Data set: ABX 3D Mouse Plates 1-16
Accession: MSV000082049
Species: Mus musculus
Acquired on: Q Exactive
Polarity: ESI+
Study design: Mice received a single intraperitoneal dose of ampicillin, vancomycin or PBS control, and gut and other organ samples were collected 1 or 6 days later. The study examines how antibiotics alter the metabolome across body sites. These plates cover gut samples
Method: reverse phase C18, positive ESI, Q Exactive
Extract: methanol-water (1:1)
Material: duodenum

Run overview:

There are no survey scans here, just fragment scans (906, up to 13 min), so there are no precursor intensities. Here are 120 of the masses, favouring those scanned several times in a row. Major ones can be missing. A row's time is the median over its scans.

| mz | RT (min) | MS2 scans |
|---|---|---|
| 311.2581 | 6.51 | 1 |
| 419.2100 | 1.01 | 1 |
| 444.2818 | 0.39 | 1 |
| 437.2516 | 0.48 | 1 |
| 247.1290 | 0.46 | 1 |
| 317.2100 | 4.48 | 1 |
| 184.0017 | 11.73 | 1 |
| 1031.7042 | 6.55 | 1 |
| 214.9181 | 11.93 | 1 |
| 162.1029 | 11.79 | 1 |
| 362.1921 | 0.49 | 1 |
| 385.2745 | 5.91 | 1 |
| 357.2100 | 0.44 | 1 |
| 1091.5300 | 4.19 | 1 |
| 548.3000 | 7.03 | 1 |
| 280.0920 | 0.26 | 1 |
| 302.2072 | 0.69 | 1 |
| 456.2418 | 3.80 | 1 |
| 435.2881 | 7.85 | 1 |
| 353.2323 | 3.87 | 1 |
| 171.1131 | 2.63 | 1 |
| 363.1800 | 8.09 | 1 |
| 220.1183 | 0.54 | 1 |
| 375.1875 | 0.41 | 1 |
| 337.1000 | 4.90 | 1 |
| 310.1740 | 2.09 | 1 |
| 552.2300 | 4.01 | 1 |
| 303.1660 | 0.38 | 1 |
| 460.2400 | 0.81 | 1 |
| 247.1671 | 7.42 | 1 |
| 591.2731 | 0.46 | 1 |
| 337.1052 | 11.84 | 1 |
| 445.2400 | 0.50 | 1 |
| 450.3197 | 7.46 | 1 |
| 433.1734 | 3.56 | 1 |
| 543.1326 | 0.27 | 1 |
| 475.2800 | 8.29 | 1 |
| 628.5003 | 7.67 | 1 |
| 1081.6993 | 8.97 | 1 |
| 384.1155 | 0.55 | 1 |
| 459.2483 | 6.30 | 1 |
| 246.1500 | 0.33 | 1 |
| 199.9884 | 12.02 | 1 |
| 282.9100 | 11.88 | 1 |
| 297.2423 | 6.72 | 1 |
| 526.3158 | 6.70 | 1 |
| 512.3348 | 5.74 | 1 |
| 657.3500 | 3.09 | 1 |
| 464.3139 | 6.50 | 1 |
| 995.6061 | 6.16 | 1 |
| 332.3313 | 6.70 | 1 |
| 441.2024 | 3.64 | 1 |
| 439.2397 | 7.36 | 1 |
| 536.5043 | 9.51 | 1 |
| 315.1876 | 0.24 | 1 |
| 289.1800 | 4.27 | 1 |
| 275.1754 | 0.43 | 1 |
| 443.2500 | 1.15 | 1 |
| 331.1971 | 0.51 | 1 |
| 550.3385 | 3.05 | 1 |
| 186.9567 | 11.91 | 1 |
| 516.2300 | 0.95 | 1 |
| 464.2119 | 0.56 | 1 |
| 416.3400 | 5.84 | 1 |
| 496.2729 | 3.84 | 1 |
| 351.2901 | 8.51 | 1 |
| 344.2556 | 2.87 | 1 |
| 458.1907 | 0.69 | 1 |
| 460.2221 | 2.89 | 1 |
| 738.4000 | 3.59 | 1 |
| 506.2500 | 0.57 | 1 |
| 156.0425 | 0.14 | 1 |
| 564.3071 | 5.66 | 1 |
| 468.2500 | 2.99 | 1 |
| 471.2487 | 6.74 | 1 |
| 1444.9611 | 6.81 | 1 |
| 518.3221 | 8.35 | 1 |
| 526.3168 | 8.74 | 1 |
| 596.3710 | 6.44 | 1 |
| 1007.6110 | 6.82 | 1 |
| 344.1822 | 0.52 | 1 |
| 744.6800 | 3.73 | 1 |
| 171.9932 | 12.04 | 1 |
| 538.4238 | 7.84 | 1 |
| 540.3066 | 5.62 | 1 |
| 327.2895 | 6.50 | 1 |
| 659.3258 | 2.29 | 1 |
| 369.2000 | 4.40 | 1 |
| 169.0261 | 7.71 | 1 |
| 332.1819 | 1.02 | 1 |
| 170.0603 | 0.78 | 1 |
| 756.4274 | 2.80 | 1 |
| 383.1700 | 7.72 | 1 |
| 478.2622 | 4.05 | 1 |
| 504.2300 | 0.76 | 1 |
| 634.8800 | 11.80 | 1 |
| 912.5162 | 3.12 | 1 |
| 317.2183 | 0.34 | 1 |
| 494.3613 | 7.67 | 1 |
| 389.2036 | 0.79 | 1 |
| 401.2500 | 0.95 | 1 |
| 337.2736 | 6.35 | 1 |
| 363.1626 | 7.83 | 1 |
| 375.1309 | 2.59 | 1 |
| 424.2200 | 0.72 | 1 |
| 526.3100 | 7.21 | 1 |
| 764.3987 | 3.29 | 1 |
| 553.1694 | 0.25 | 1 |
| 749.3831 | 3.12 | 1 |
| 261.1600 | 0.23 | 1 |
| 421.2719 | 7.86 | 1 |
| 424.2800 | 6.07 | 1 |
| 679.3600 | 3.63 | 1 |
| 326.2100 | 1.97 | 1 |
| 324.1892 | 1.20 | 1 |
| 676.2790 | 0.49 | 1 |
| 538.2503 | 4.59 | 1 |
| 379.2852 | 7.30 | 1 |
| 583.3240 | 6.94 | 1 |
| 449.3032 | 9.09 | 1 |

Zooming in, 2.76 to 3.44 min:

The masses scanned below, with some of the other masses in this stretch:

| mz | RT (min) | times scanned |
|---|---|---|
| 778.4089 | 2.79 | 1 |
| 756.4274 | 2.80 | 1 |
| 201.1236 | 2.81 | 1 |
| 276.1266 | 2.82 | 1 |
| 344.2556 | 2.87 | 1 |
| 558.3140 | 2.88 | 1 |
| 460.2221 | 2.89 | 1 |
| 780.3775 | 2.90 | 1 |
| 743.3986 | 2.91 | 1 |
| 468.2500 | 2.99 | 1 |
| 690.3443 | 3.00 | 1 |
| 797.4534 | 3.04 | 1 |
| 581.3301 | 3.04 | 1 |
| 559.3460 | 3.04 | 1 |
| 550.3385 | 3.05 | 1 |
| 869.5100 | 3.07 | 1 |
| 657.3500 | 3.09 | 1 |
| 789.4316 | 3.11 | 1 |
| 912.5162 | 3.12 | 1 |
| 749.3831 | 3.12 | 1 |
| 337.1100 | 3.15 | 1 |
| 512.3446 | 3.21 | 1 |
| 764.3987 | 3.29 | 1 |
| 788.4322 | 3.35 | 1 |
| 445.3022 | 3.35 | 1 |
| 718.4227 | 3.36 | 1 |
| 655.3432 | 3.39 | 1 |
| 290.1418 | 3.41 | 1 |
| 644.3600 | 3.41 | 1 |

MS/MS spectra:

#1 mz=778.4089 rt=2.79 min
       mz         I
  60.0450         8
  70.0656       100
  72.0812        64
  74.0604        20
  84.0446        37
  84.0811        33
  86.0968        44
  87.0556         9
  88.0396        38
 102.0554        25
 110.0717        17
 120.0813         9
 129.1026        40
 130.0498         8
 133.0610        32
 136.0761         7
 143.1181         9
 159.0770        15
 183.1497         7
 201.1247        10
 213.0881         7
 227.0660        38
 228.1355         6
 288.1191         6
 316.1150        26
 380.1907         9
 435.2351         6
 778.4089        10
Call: Ion formula probably C35H56N9O11+. Another ion of the same compound would help confirm this. Estimated probability 0.59.
Fragment ions: 60.0450 C2H6NO+; 70.0656 C4H8N+; 72.0812 C4H10N+; 74.0604 C3H8NO+; 84.0446 C4H6NO+; 84.0811 C5H10N+; 86.0968 C5H12N+; 87.0556 C3H7N2O+; 88.0396 C3H6NO2+; 102.0554 C4H8NO2+; 110.0717 C5H8N3+; 120.0813 C8H10N+; 129.1026 C6H13N2O+; 130.0498 C5H8NO3+; 133.0610 C4H9N2O3+; 136.0761 C8H10NO+; 143.1181 C7H15N2O+; 159.0770 C6H11N2O3+; 183.1497 C10H19N2O+; 201.1247 C9H17N2O3+; 227.0660 C9H11N2O5+; 228.1355 C10H18N3O3+; 288.1191 C11H18N3O6+; 778.4089 precursor

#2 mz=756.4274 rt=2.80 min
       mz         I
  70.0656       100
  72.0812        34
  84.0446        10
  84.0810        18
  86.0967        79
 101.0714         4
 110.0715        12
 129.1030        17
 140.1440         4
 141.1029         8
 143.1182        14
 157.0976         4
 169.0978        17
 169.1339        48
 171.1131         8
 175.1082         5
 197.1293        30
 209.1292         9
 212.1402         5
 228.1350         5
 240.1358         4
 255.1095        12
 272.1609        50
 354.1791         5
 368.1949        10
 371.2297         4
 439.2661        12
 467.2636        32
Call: Small ions: 171.1131 C8H15N2O2+, 169.1339 C9H17N2O+, 169.0978 C8H13N2O2+, 143.1182 C7H15N2O+, 141.1029 C7H13N2O+, 129.1030 C6H13N2O+, 110.0715 C5H8N3+, 86.0967 C5H12N+, 84.0810 C5H10N+, 84.0446 C4H6NO+, 72.0812 C4H10N+, 70.0656 C4H8N+. Commonly read as 86.0967 (leucine or isoleucine immonium), 84.0810 (lysine or pipecolate immonium), 70.0656 (proline immonium), though other structures fit. Tentative formulas, best first: C37H62N3O13+, score 0.15. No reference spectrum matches.

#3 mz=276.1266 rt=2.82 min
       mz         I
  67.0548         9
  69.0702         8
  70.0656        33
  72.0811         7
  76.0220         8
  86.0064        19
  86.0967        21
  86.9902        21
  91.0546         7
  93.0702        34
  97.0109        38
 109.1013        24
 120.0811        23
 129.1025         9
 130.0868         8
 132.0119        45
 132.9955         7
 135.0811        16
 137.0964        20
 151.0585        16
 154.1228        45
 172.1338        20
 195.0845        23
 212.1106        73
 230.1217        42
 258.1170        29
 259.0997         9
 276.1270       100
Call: [M+H]+ of C12H21NO4S; best candidate, uncertain: 2-(7-carboxyheptyl)-1,3-thiazolidine-4-carboxylic acid, O=C(O)CCCCCCCC1NC(C(=O)O)CS1. Estimated probability 0.67. Class: Carboxylic acids and derivatives.
Ranked candidates for C12H21NO4S [M+H]+: 0.67 2-(7-carboxyheptyl)-1,3-thiazolidine-4-carboxylic acid, O=C(O)CCCCCCCC1NC(C(=O)O)CS1; 0.33 something else
Fragment ions: 67.0548 C5H7+; 69.0702 C5H9+; 70.0656 C4H8N+; 72.0811 C4H10N+; 76.0220 C2H6NS+; 86.0064 C3H4NS+; 86.0967 C5H12N+; 86.9902 C3H3OS+; 91.0546 C7H7+; 93.0702 C7H9+; 97.0109 C5H5S+; 109.1013 C8H13+; 120.0811 C8H10N+; 130.0868 C6H12NO2+; 132.0119 C4H6NO2S+; 132.9955 C4H5O3S+; 135.0811 C9H11O+; 137.0964 C9H13O+; 151.0585 C9H11S+; 154.1228 C9H16NO+; 172.1338 C9H18NO2+; 195.0845 C11H15OS+; 212.1106 C11H18NOS+; 230.1217 C11H20NO2S+; 258.1170 C12H20NO3S+; 259.0997 C12H19O4S+; 276.1270 precursor

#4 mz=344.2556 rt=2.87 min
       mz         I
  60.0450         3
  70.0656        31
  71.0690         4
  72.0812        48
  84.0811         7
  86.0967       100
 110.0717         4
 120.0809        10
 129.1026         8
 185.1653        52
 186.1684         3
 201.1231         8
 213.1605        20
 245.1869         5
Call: Ion C17H34N3O4+, likely [M+H]+ of C17H33N3O4; structure open. Estimated probability 0.97. Class: Polypeptides.
Ranked candidates for C17H33N3O4 [M+H]+: 0.06 Val-Ile-Ile, CCC(C)C(NC(=O)C(NC(=O)C(N)C(C)C)C(C)CC)C(=O)O; 0.04 Val-Ile-Leu, CCC(C)C(NC(=O)C(N)C(C)C)C(=O)NC(CC(C)C)C(=O)O; 0.03 Val-Leu-Ile, CCC(C)C(NC(=O)C(CC(C)C)NC(=O)C(N)C(C)C)C(=O)O; 0.87 something else
Fragment ions: 70.0656 C4H8N+; 72.0812 C4H10N+; 84.0811 C5H10N+; 86.0967 C5H12N+; 120.0809 C8H10N+; 129.1026 C6H13N2O+; 185.1653 C10H21N2O+; 201.1231 C9H17N2O3+; 213.1605 C11H21N2O2+; 245.1869 C12H25N2O3+

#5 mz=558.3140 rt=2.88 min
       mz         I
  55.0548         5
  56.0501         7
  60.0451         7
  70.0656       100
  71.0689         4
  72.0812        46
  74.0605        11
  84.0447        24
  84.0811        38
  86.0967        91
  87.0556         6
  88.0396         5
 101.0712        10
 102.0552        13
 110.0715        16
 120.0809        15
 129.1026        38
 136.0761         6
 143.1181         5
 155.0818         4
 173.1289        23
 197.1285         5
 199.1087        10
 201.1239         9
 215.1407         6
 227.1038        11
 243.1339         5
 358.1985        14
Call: Ion C25H44N5O9+, likely [M+H]+ of C25H43N5O9; structure open. This scan alone may not settle the call. Estimated probability 0.75.
Fragment ions: 55.0548 C4H7+; 56.0501 C3H6N+; 60.0451 C2H6NO+; 70.0656 C4H8N+; 72.0812 C4H10N+; 74.0605 C3H8NO+; 84.0447 C4H6NO+; 84.0811 C5H10N+; 86.0967 C5H12N+; 87.0556 C3H7N2O+; 88.0396 C3H6NO2+; 101.0712 C4H9N2O+; 102.0552 C4H8NO2+; 110.0715 C5H8N3+; 120.0809 C8H10N+; 129.1026 C6H13N2O+; 136.0761 C8H10NO+; 143.1181 C7H15N2O+; 155.0818 C7H11N2O2+; 173.1289 C8H17N2O2+; 197.1285 C10H17N2O2+; 199.1087 C9H15N2O3+; 201.1239 C9H17N2O3+; 227.1038 C10H15N2O4+; 243.1339 C11H19N2O4+; 358.1985 C16H28N3O6+

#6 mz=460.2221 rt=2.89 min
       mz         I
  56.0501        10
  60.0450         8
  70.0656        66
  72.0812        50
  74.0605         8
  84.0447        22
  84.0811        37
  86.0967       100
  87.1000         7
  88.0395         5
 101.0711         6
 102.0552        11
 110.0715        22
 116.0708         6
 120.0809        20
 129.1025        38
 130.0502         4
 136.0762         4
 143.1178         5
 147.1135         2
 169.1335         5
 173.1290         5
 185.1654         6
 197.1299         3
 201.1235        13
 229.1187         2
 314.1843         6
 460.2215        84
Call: Ion C25H31N3NaO4+, likely [M+Na]+ of C25H31N3O4; structure open. Estimated probability 0.76.
Ranked candidates for C25H31N3O4 [M+Na]+: 0.14 Dicoumaroyl Spermidine, O=C(C=Cc1ccc(O)cc1)NCCCCNCCCNC(=O)C=Cc1ccc(O)cc1; 0.13 O=C1CC(c2ccc(O)cc2)NCCCN(C(=O)C=Cc2ccc(O)cc2)CCCCN1; 0.08 Lunarine, O=C1CCC23C=CC(=O)NCCCCNCCCNC(=O)C=Cc4ccc(c2c4)OC3C1; 0.65 something else
Fragment ions: 56.0501 C3H6N+; 60.0450 C2H6NO+; 70.0656 C4H8N+; 72.0812 C4H10N+; 74.0605 C3H8NO+; 84.0447 C4H6NO+; 84.0811 C5H10N+; 86.0967 C5H12N+; 88.0395 C3H6NO2+; 101.0711 C4H9N2O+; 102.0552 C4H8NO2+; 110.0715 C5H8N3+; 116.0708 C5H10NO2+; 120.0809 C8H10N+; 129.1025 C6H13N2O+; 130.0502 C5H8NO3+; 136.0762 C8H10NO+; 143.1178 C7H15N2O+; 169.1335 C9H17N2O+; 173.1290 C8H17N2O2+; 185.1654 C10H21N2O+; 201.1235 C9H17N2O3+; 314.1843 C16H25N3NaO2+; 460.2215 precursor

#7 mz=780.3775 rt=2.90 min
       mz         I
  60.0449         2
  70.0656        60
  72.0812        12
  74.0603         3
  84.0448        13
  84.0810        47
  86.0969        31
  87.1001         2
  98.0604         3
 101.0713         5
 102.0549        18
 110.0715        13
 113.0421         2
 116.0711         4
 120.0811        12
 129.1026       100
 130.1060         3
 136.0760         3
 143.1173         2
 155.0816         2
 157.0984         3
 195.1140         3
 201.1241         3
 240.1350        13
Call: Small ions: 129.1026 C6H13N2O+, 120.0811 C8H10N+, 110.0715 C5H8N3+, 102.0549 C4H8NO2+, 101.0713 C4H9N2O+, 86.0969 C5H12N+, 84.0810 C5H10N+, 84.0448 C4H6NO+, 72.0812 C4H10N+, 70.0656 C4H8N+. Commonly read as 86.0969 (leucine or isoleucine immonium), 84.0810 (lysine or pipecolate immonium), 70.0656 (proline immonium), though other structures fit. No confident formula. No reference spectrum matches.

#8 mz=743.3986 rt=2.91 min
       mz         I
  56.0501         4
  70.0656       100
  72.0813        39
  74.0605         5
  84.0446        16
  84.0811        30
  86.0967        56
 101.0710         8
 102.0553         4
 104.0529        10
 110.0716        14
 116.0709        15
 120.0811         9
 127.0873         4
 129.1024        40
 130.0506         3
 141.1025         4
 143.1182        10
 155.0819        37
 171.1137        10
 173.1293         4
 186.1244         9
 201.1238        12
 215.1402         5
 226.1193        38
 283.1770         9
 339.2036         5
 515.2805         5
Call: Small ions: 155.0819 C7H11N2O2+, 143.1182 C7H15N2O+, 129.1024 C6H13N2O+, 120.0811 C8H10N+, 116.0709 C5H10NO2+, 110.0716 C5H8N3+, 101.0710 C4H9N2O+, 86.0967 C5H12N+, 84.0811 C5H10N+, 84.0446 C4H6NO+, 72.0813 C4H10N+, 70.0656 C4H8N+. Commonly read as 86.0967 (leucine or isoleucine immonium), 84.0811 (lysine or pipecolate immonium), 84.0446 (glutamate or glutamine fragment), though other structures fit. No confident formula. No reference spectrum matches.

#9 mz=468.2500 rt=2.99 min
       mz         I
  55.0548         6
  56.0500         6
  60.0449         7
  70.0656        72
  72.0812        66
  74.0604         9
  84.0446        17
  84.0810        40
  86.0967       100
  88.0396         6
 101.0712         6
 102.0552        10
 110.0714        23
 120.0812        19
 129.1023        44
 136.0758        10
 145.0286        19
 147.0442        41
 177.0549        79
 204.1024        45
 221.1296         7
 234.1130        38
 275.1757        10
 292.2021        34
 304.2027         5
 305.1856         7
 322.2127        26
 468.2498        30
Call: [M+H]+ of C26H33N3O5; a weak lead is COc1cc(C=CC(=O)N(CCCCN)CCCNC(=O)C=Cc2ccc(O)cc2)ccc1O or something close to it. Estimated probability 0.52. Class: Cinnamic acids and derivatives.
Ranked candidates for C26H33N3O5 [M+H]+: 0.09 COc1cc(C=CC(=O)N(CCCCN)CCCNC(=O)C=Cc2ccc(O)cc2)ccc1O; 0.07 COc1cc(C=CC(=O)NCCCCNCCCNC(=O)C=Cc2ccc(O)cc2)ccc1O; 0.06 COc1cc(C=CC(=O)NCCCN(CCCCN)C(=O)C=Cc2ccc(O)cc2)ccc1O; 0.06 COc1cc(C=CC(=O)NCCCNCCCCNC(=O)C=Cc2ccc(O)cc2)ccc1O; 0.72 something else
Fragment ions: 55.0548 C4H7+; 56.0500 C3H6N+; 60.0449 C2H6NO+; 70.0656 C4H8N+; 72.0812 C4H10N+; 74.0604 C3H8NO+; 84.0446 C4H6NO+; 84.0810 C5H10N+; 86.0967 C5H12N+; 88.0396 C3H6NO2+; 101.0712 C4H9N2O+; 102.0552 C4H8NO2+; 110.0714 C5H8N3+; 120.0812 C8H10N+; 129.1023 C6H13N2O+; 136.0758 C8H10NO+; 145.0286 C9H5O2+; 147.0442 C9H7O2+; 177.0549 C10H9O3+; 204.1024 C12H14NO2+; 221.1296 C12H17N2O2+; 234.1130 C13H16NO3+; 275.1757 C16H23N2O2+; 292.2021 C16H26N3O2+; 304.2027 C17H26N3O2+; 305.1856 C17H25N2O3+; 322.2127 C17H28N3O3+; 468.2498 precursor

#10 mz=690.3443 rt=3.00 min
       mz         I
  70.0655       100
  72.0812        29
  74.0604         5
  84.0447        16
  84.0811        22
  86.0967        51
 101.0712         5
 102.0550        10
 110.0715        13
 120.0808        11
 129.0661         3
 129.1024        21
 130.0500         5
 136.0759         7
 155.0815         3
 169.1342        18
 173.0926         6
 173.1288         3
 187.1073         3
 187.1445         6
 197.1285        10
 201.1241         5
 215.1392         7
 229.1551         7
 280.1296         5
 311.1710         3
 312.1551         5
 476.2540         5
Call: Ion C32H48N7O10+, likely [M+H]+ of C32H47N7O10; structure open. This scan alone may not settle the call. Estimated probability 0.83.
Ranked candidates for C32H47N7O10 [M+H]+: 0.12 CC(C)C(N)C(=O)NC(CC(=O)O)C(=O)N1CCCC1C(=O)NC(C(=O)NC(CC(N)=O)C(=O)NC(Cc1ccccc1)C(=O)O)C(C)C (in silico); 0.88 something else
Fragment ions: 70.0655 C4H8N+; 72.0812 C4H10N+; 74.0604 C3H8NO+; 84.0447 C4H6NO+; 84.0811 C5H10N+; 86.0967 C5H12N+; 101.0712 C4H9N2O+; 102.0550 C4H8NO2+; 110.0715 C5H8N3+; 120.0808 C8H10N+; 129.1024 C6H13N2O+; 130.0500 C5H8NO3+; 136.0759 C8H10NO+; 169.1342 C9H17N2O+; 173.0926 C7H13N2O3+; 187.1445 C9H19N2O2+; 197.1285 C10H17N2O2+; 201.1241 C9H17N2O3+; 215.1392 C10H19N2O3+; 229.1551 C11H21N2O3+; 280.1296 C13H18N3O4+; 312.1551 C14H22N3O5+

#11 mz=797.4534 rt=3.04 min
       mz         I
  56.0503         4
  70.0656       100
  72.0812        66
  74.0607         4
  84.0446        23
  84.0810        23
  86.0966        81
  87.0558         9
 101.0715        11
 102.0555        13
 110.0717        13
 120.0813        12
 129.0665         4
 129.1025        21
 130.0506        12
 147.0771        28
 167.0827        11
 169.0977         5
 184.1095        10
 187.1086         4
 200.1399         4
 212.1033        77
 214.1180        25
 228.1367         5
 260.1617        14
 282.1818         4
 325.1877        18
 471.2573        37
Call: Ion C35H61N10O11+, likely [M+H]+ of C35H60N10O11; structure open. Estimated probability 0.76.
Fragment ions: 56.0503 C3H6N+; 70.0656 C4H8N+; 72.0812 C4H10N+; 74.0607 C3H8NO+; 84.0446 C4H6NO+; 84.0810 C5H10N+; 86.0966 C5H12N+; 87.0558 C3H7N2O+; 101.0715 C4H9N2O+; 102.0555 C4H8NO2+; 110.0717 C5H8N3+; 120.0813 C8H10N+; 129.0665 C5H9N2O2+; 129.1025 C6H13N2O+; 130.0506 C5H8NO3+; 147.0771 C5H11N2O3+; 167.0827 C8H11N2O2+; 169.0977 C8H13N2O2+; 212.1033 C9H14N3O3+; 214.1180 C7H14N6O2+•; 282.1818 C14H24N3O3+

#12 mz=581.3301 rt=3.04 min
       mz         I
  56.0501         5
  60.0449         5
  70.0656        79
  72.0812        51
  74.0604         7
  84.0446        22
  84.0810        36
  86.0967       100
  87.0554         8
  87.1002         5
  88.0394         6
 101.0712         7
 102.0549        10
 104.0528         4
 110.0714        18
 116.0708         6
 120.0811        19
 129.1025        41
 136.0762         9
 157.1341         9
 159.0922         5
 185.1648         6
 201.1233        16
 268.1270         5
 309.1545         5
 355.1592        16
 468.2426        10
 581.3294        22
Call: Ion formula probably C25H46N6NaO8+. Another ion of the same compound would help confirm this. Estimated probability 0.70.
Fragment ions: 56.0501 C3H6N+; 60.0449 C2H6NO+; 70.0656 C4H8N+; 72.0812 C4H10N+; 74.0604 C3H8NO+; 84.0446 C4H6NO+; 84.0810 C5H10N+; 86.0967 C5H12N+; 87.0554 C3H7N2O+; 88.0394 C3H6NO2+; 101.0712 C4H9N2O+; 102.0549 C4H8NO2+; 110.0714 C5H8N3+; 116.0708 C5H10NO2+; 120.0811 C8H10N+; 129.1025 C6H13N2O+; 136.0762 C8H10NO+; 157.1341 C8H17N2O+; 159.0922 C10H11N2+; 185.1648 C10H21N2O+; 201.1233 C9H17N2O3+; 268.1270 C10H19N3NaO4+; 468.2426 C19H35N5NaO7+; 581.3294 precursor

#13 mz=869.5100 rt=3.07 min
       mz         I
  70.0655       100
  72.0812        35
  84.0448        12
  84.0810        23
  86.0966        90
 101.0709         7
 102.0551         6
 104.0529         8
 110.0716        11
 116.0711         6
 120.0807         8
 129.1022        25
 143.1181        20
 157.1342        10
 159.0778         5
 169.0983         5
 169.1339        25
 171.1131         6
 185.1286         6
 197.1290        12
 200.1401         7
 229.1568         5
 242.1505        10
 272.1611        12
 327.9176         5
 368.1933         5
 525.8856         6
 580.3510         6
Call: Small ions: 171.1131 C8H15N2O2+, 169.1339 C9H17N2O+, 157.1342 C8H17N2O+, 143.1181 C7H15N2O+, 129.1022 C6H13N2O+, 120.0807 C8H10N+, 116.0711 C5H10NO2+, 110.0716 C5H8N3+, 102.0551 C4H8NO2+, 101.0709 C4H9N2O+, 86.0966 C5H12N+, 84.0810 C5H10N+, 84.0448 C4H6NO+, 72.0812 C4H10N+, 70.0655 C4H8N+. Commonly read as 86.0966 (leucine or isoleucine immonium), 84.0810 (lysine or pipecolate immonium), 70.0655 (proline immonium), though other structures fit. No confident formula. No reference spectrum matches.

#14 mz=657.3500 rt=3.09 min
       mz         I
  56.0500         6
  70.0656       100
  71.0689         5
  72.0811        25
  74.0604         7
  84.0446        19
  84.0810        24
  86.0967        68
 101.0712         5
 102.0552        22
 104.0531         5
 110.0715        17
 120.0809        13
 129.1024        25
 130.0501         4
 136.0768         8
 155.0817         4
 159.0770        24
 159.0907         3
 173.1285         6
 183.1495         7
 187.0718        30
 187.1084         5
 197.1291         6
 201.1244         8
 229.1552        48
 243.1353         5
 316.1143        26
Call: Small ions: 159.0770 C6H11N2O3+, 129.1024 C6H13N2O+, 120.0809 C8H10N+, 110.0715 C5H8N3+, 102.0552 C4H8NO2+, 86.0967 C5H12N+, 84.0810 C5H10N+, 84.0446 C4H6NO+, 74.0604 C3H8NO+, 72.0811 C4H10N+, 70.0656 C4H8N+, 56.0500 C3H6N+. Commonly read as 110.0715 (histidine immonium), 86.0967 (leucine or isoleucine immonium), 84.0810 (lysine or pipecolate immonium), though other structures fit. Tentative formulas, best first: C34H49N4O9+, score 0.10. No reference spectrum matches.

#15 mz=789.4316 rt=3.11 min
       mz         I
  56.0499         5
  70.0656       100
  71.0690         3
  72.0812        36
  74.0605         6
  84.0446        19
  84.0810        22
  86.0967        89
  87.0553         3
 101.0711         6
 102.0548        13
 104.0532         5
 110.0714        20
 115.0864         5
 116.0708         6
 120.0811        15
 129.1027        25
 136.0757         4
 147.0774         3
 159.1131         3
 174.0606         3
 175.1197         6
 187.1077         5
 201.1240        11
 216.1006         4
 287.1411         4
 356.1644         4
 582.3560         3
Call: Ion formula probably C33H61N10O10S+. This scan alone may not settle the call. Estimated probability 0.68.
Fragment ions: 56.0499 C3H6N+; 70.0656 C4H8N+; 72.0812 C4H10N+; 74.0605 C3H8NO+; 84.0446 C4H6NO+; 84.0810 C5H10N+; 86.0967 C5H12N+; 101.0711 C4H9N2O+; 102.0548 C4H8NO2+; 104.0532 C4H10NS+; 110.0714 C5H8N3+; 115.0864 C5H11N2O+; 116.0708 C5H10NO2+; 120.0811 C8H10N+; 129.1027 C6H13N2O+; 136.0757 C8H10NO+; 175.1197 C6H15N4O2+; 187.1077 C8H15N2O3+; 201.1240 C9H17N2O3+

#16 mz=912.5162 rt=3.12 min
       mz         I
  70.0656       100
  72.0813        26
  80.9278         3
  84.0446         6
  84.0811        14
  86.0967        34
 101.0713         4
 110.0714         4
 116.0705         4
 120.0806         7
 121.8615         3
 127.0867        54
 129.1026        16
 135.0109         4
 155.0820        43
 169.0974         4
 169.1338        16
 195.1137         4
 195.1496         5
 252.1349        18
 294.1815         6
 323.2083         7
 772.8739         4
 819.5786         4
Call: Small ions: 169.1338 C9H17N2O+, 155.0820 C7H11N2O2+, 129.1026 C6H13N2O+, 127.0867 C6H11N2O+, 120.0806 C8H10N+, 86.0967 C5H12N+, 84.0811 C5H10N+, 84.0446 C4H6NO+, 72.0813 C4H10N+, 70.0656 C4H8N+. Commonly read as 86.0967 (leucine or isoleucine immonium), 70.0656 (proline immonium), though other structures fit. No confident formula. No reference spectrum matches.

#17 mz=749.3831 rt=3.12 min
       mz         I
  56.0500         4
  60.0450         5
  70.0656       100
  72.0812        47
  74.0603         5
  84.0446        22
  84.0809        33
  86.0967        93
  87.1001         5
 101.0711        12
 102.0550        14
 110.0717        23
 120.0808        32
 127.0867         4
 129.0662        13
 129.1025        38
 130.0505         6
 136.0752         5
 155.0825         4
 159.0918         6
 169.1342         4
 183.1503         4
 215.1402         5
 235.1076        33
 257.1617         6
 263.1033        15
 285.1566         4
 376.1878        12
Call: Small ions: 159.0918 C10H11N2+, 130.0505 C5H8NO3+, 129.1025 C6H13N2O+, 129.0662 C5H9N2O2+, 120.0808 C8H10N+, 110.0717 C5H8N3+, 102.0550 C4H8NO2+, 101.0711 C4H9N2O+, 86.0967 C5H12N+, 84.0809 C5H10N+, 84.0446 C4H6NO+, 74.0603 C3H8NO+, 72.0812 C4H10N+, 70.0656 C4H8N+, 60.0450 C2H6NO+. Commonly read as 120.0808 (phenylalanine immonium), 110.0717 (histidine immonium), 86.0967 (leucine or isoleucine immonium), though other structures fit. Tentative formulas, best first: C33H57N4O15+, score 0.36. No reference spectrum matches.

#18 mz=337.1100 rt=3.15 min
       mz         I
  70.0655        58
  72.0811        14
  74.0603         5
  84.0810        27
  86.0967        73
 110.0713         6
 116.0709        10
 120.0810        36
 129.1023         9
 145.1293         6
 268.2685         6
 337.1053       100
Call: Ion formula probably C16H18NO7+. What was isolated is the M+1 isotope of that ion. Estimated probability 0.60.

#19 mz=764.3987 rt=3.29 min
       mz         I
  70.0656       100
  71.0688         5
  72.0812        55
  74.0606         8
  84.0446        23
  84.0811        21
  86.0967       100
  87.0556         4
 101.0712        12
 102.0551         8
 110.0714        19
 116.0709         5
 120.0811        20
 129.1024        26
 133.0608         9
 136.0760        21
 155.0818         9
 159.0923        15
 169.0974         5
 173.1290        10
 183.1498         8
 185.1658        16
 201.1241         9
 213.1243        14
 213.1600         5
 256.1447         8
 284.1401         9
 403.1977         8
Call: Small ions: 173.1290 C8H17N2O2+, 159.0923 C10H11N2+, 155.0818 C7H11N2O2+, 136.0760 C8H10NO+, 129.1024 C6H13N2O+, 120.0811 C8H10N+, 110.0714 C5H8N3+, 102.0551 C4H8NO2+, 101.0712 C4H9N2O+, 86.0967 C5H12N+, 84.0811 C5H10N+, 84.0446 C4H6NO+, 74.0606 C3H8NO+, 72.0812 C4H10N+, 70.0656 C4H8N+. Commonly read as 136.0760 (tyrosine immonium), 120.0811 (phenylalanine immonium), 110.0714 (histidine immonium), though other structures fit. No confident formula. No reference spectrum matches.

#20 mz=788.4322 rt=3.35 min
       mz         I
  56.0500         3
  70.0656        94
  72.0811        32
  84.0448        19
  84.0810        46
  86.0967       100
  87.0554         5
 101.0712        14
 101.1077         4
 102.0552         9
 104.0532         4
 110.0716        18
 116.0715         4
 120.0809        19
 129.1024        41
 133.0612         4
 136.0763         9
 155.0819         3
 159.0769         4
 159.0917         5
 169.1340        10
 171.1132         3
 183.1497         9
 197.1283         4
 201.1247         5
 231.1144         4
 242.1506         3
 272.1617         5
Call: Ion formula probably C37H58N9O10+. This scan alone may not settle the call. Estimated probability 0.77.
Fragment ions: 70.0656 C4H8N+; 72.0811 C4H10N+; 84.0448 C4H6NO+; 84.0810 C5H10N+; 86.0967 C5H12N+; 87.0554 C3H7N2O+; 101.0712 C4H9N2O+; 102.0552 C4H8NO2+; 110.0716 C5H8N3+; 120.0809 C8H10N+; 129.1024 C6H13N2O+; 133.0612 C4H9N2O3+; 136.0763 C8H10NO+; 159.0917 C10H11N2+; 169.1340 C9H17N2O+; 183.1497 C10H19N2O+; 197.1283 C10H17N2O2+; 201.1247 C9H17N2O3+

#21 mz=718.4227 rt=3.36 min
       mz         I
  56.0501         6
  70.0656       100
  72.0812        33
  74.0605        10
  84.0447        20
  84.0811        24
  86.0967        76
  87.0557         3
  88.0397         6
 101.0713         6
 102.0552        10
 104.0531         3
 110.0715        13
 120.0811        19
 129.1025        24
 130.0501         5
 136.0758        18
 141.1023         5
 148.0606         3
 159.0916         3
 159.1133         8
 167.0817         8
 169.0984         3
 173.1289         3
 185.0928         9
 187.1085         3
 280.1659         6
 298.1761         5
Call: Small ions: 167.0817 C8H11N2O2+, 159.1133 C7H15N2O2+, 136.0758 C8H10NO+, 129.1025 C6H13N2O+, 120.0811 C8H10N+, 110.0715 C5H8N3+, 102.0552 C4H8NO2+, 101.0713 C4H9N2O+, 88.0397 C3H6NO2+, 86.0967 C5H12N+, 84.0811 C5H10N+, 84.0447 C4H6NO+, 74.0605 C3H8NO+, 72.0812 C4H10N+, 70.0656 C4H8N+, 56.0501 C3H6N+. Commonly read as 136.0758 (tyrosine immonium), 120.0811 (phenylalanine immonium), 86.0967 (leucine or isoleucine immonium), though other structures fit. No confident formula. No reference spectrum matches.

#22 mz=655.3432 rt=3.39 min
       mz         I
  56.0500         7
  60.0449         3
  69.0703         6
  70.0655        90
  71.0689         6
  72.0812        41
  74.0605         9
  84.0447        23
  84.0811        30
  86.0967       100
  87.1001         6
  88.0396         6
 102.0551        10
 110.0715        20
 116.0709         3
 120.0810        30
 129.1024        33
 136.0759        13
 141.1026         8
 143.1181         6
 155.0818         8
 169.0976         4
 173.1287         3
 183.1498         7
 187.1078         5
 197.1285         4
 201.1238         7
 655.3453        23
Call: Ion C31H48N6NaO8+, likely [M+Na]+ of C31H48N6O8; structure open. Another ion of the same compound would help confirm this. Estimated probability 0.81.
Fragment ions: 56.0500 C3H6N+; 69.0703 C5H9+; 70.0655 C4H8N+; 72.0812 C4H10N+; 74.0605 C3H8NO+; 84.0447 C4H6NO+; 84.0811 C5H10N+; 86.0967 C5H12N+; 88.0396 C3H6NO2+; 102.0551 C4H8NO2+; 110.0715 C5H8N3+; 120.0810 C8H10N+; 129.1024 C6H13N2O+; 136.0759 C8H10NO+; 141.1026 C7H13N2O+; 143.1181 C7H15N2O+; 155.0818 C7H11N2O2+; 183.1498 C10H19N2O+; 187.1078 C8H15N2O3+; 201.1238 C9H17N2O3+; 655.3453 precursor

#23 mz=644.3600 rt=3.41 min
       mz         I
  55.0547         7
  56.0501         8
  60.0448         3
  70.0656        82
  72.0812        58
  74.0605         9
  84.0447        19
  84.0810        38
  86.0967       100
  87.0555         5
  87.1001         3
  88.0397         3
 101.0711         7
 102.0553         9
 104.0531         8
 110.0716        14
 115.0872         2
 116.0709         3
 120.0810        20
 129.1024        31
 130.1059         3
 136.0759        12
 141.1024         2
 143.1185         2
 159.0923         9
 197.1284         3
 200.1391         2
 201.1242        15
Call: Ion formula probably C28H50N7O10+. The call may need more than this one scan. Estimated probability 0.75.
Fragment ions: 55.0547 C4H7+; 56.0501 C3H6N+; 70.0656 C4H8N+; 72.0812 C4H10N+; 74.0605 C3H8NO+; 84.0447 C4H6NO+; 84.0810 C5H10N+; 86.0967 C5H12N+; 87.0555 C3H7N2O+; 101.0711 C4H9N2O+; 102.0553 C4H8NO2+; 110.0716 C5H8N3+; 120.0810 C8H10N+; 129.1024 C6H13N2O+; 136.0759 C8H10NO+; 159.0923 C10H11N2+; 201.1242 C9H17N2O3+

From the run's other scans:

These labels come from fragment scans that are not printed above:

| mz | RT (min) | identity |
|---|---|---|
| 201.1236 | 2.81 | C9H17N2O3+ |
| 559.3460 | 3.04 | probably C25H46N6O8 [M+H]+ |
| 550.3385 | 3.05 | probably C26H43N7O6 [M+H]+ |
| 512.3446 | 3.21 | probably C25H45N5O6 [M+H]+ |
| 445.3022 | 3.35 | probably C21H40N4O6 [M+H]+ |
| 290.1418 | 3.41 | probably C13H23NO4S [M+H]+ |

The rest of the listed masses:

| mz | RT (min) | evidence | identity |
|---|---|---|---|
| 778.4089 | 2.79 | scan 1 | tentatively C35H56N9O11+ |
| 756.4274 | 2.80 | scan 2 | no label |
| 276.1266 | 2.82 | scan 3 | tentatively 2-(7-carboxyheptyl)-1,3-thiazolidine-4-carboxylic acid, C12H21NO4S [M+H]+ |
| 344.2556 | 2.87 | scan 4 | probably C17H33N3O4 [M+H]+ |
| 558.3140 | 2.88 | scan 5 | probably C25H43N5O9 [M+H]+ |
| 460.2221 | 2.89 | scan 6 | probably C25H31N3O4 [M+Na]+ |
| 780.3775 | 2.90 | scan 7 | no label |
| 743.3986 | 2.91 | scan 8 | no label |
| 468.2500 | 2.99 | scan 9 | tentatively COc1cc(C=CC(=O)N(CCCCN)CCCNC(=O)C=Cc2ccc(O)cc2)ccc1O or an isomer, C26H33N3O5 [M+H]+ |
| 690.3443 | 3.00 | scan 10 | probably C32H47N7O10 [M+H]+ |
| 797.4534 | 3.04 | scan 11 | probably C35H60N10O11 [M+H]+ |
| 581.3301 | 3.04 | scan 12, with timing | probably [M+Na]+ of the molecule that gives 559.3460 (C25H46N6O8) |
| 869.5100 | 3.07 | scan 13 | no label |
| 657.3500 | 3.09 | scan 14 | no label |
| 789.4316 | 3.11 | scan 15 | tentatively C33H61N10O10S+ |
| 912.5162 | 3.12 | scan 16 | no label |
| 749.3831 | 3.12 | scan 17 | no label |
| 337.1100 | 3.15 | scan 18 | perhaps an isotope peak of C16H18NO7+ |
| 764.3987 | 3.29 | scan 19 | no label |
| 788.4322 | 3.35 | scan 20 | tentatively C37H58N9O10+ |
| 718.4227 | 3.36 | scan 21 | no label |
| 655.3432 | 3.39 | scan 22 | probably C31H48N6O8 [M+Na]+ |
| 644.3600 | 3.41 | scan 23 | tentatively C28H50N7O10+ |

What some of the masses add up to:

- At 3.04 min, 2 masses probably come from one molecule, C25H46N6O8: 559.3460 [M+H]+ and 581.3301 [M+Na]+.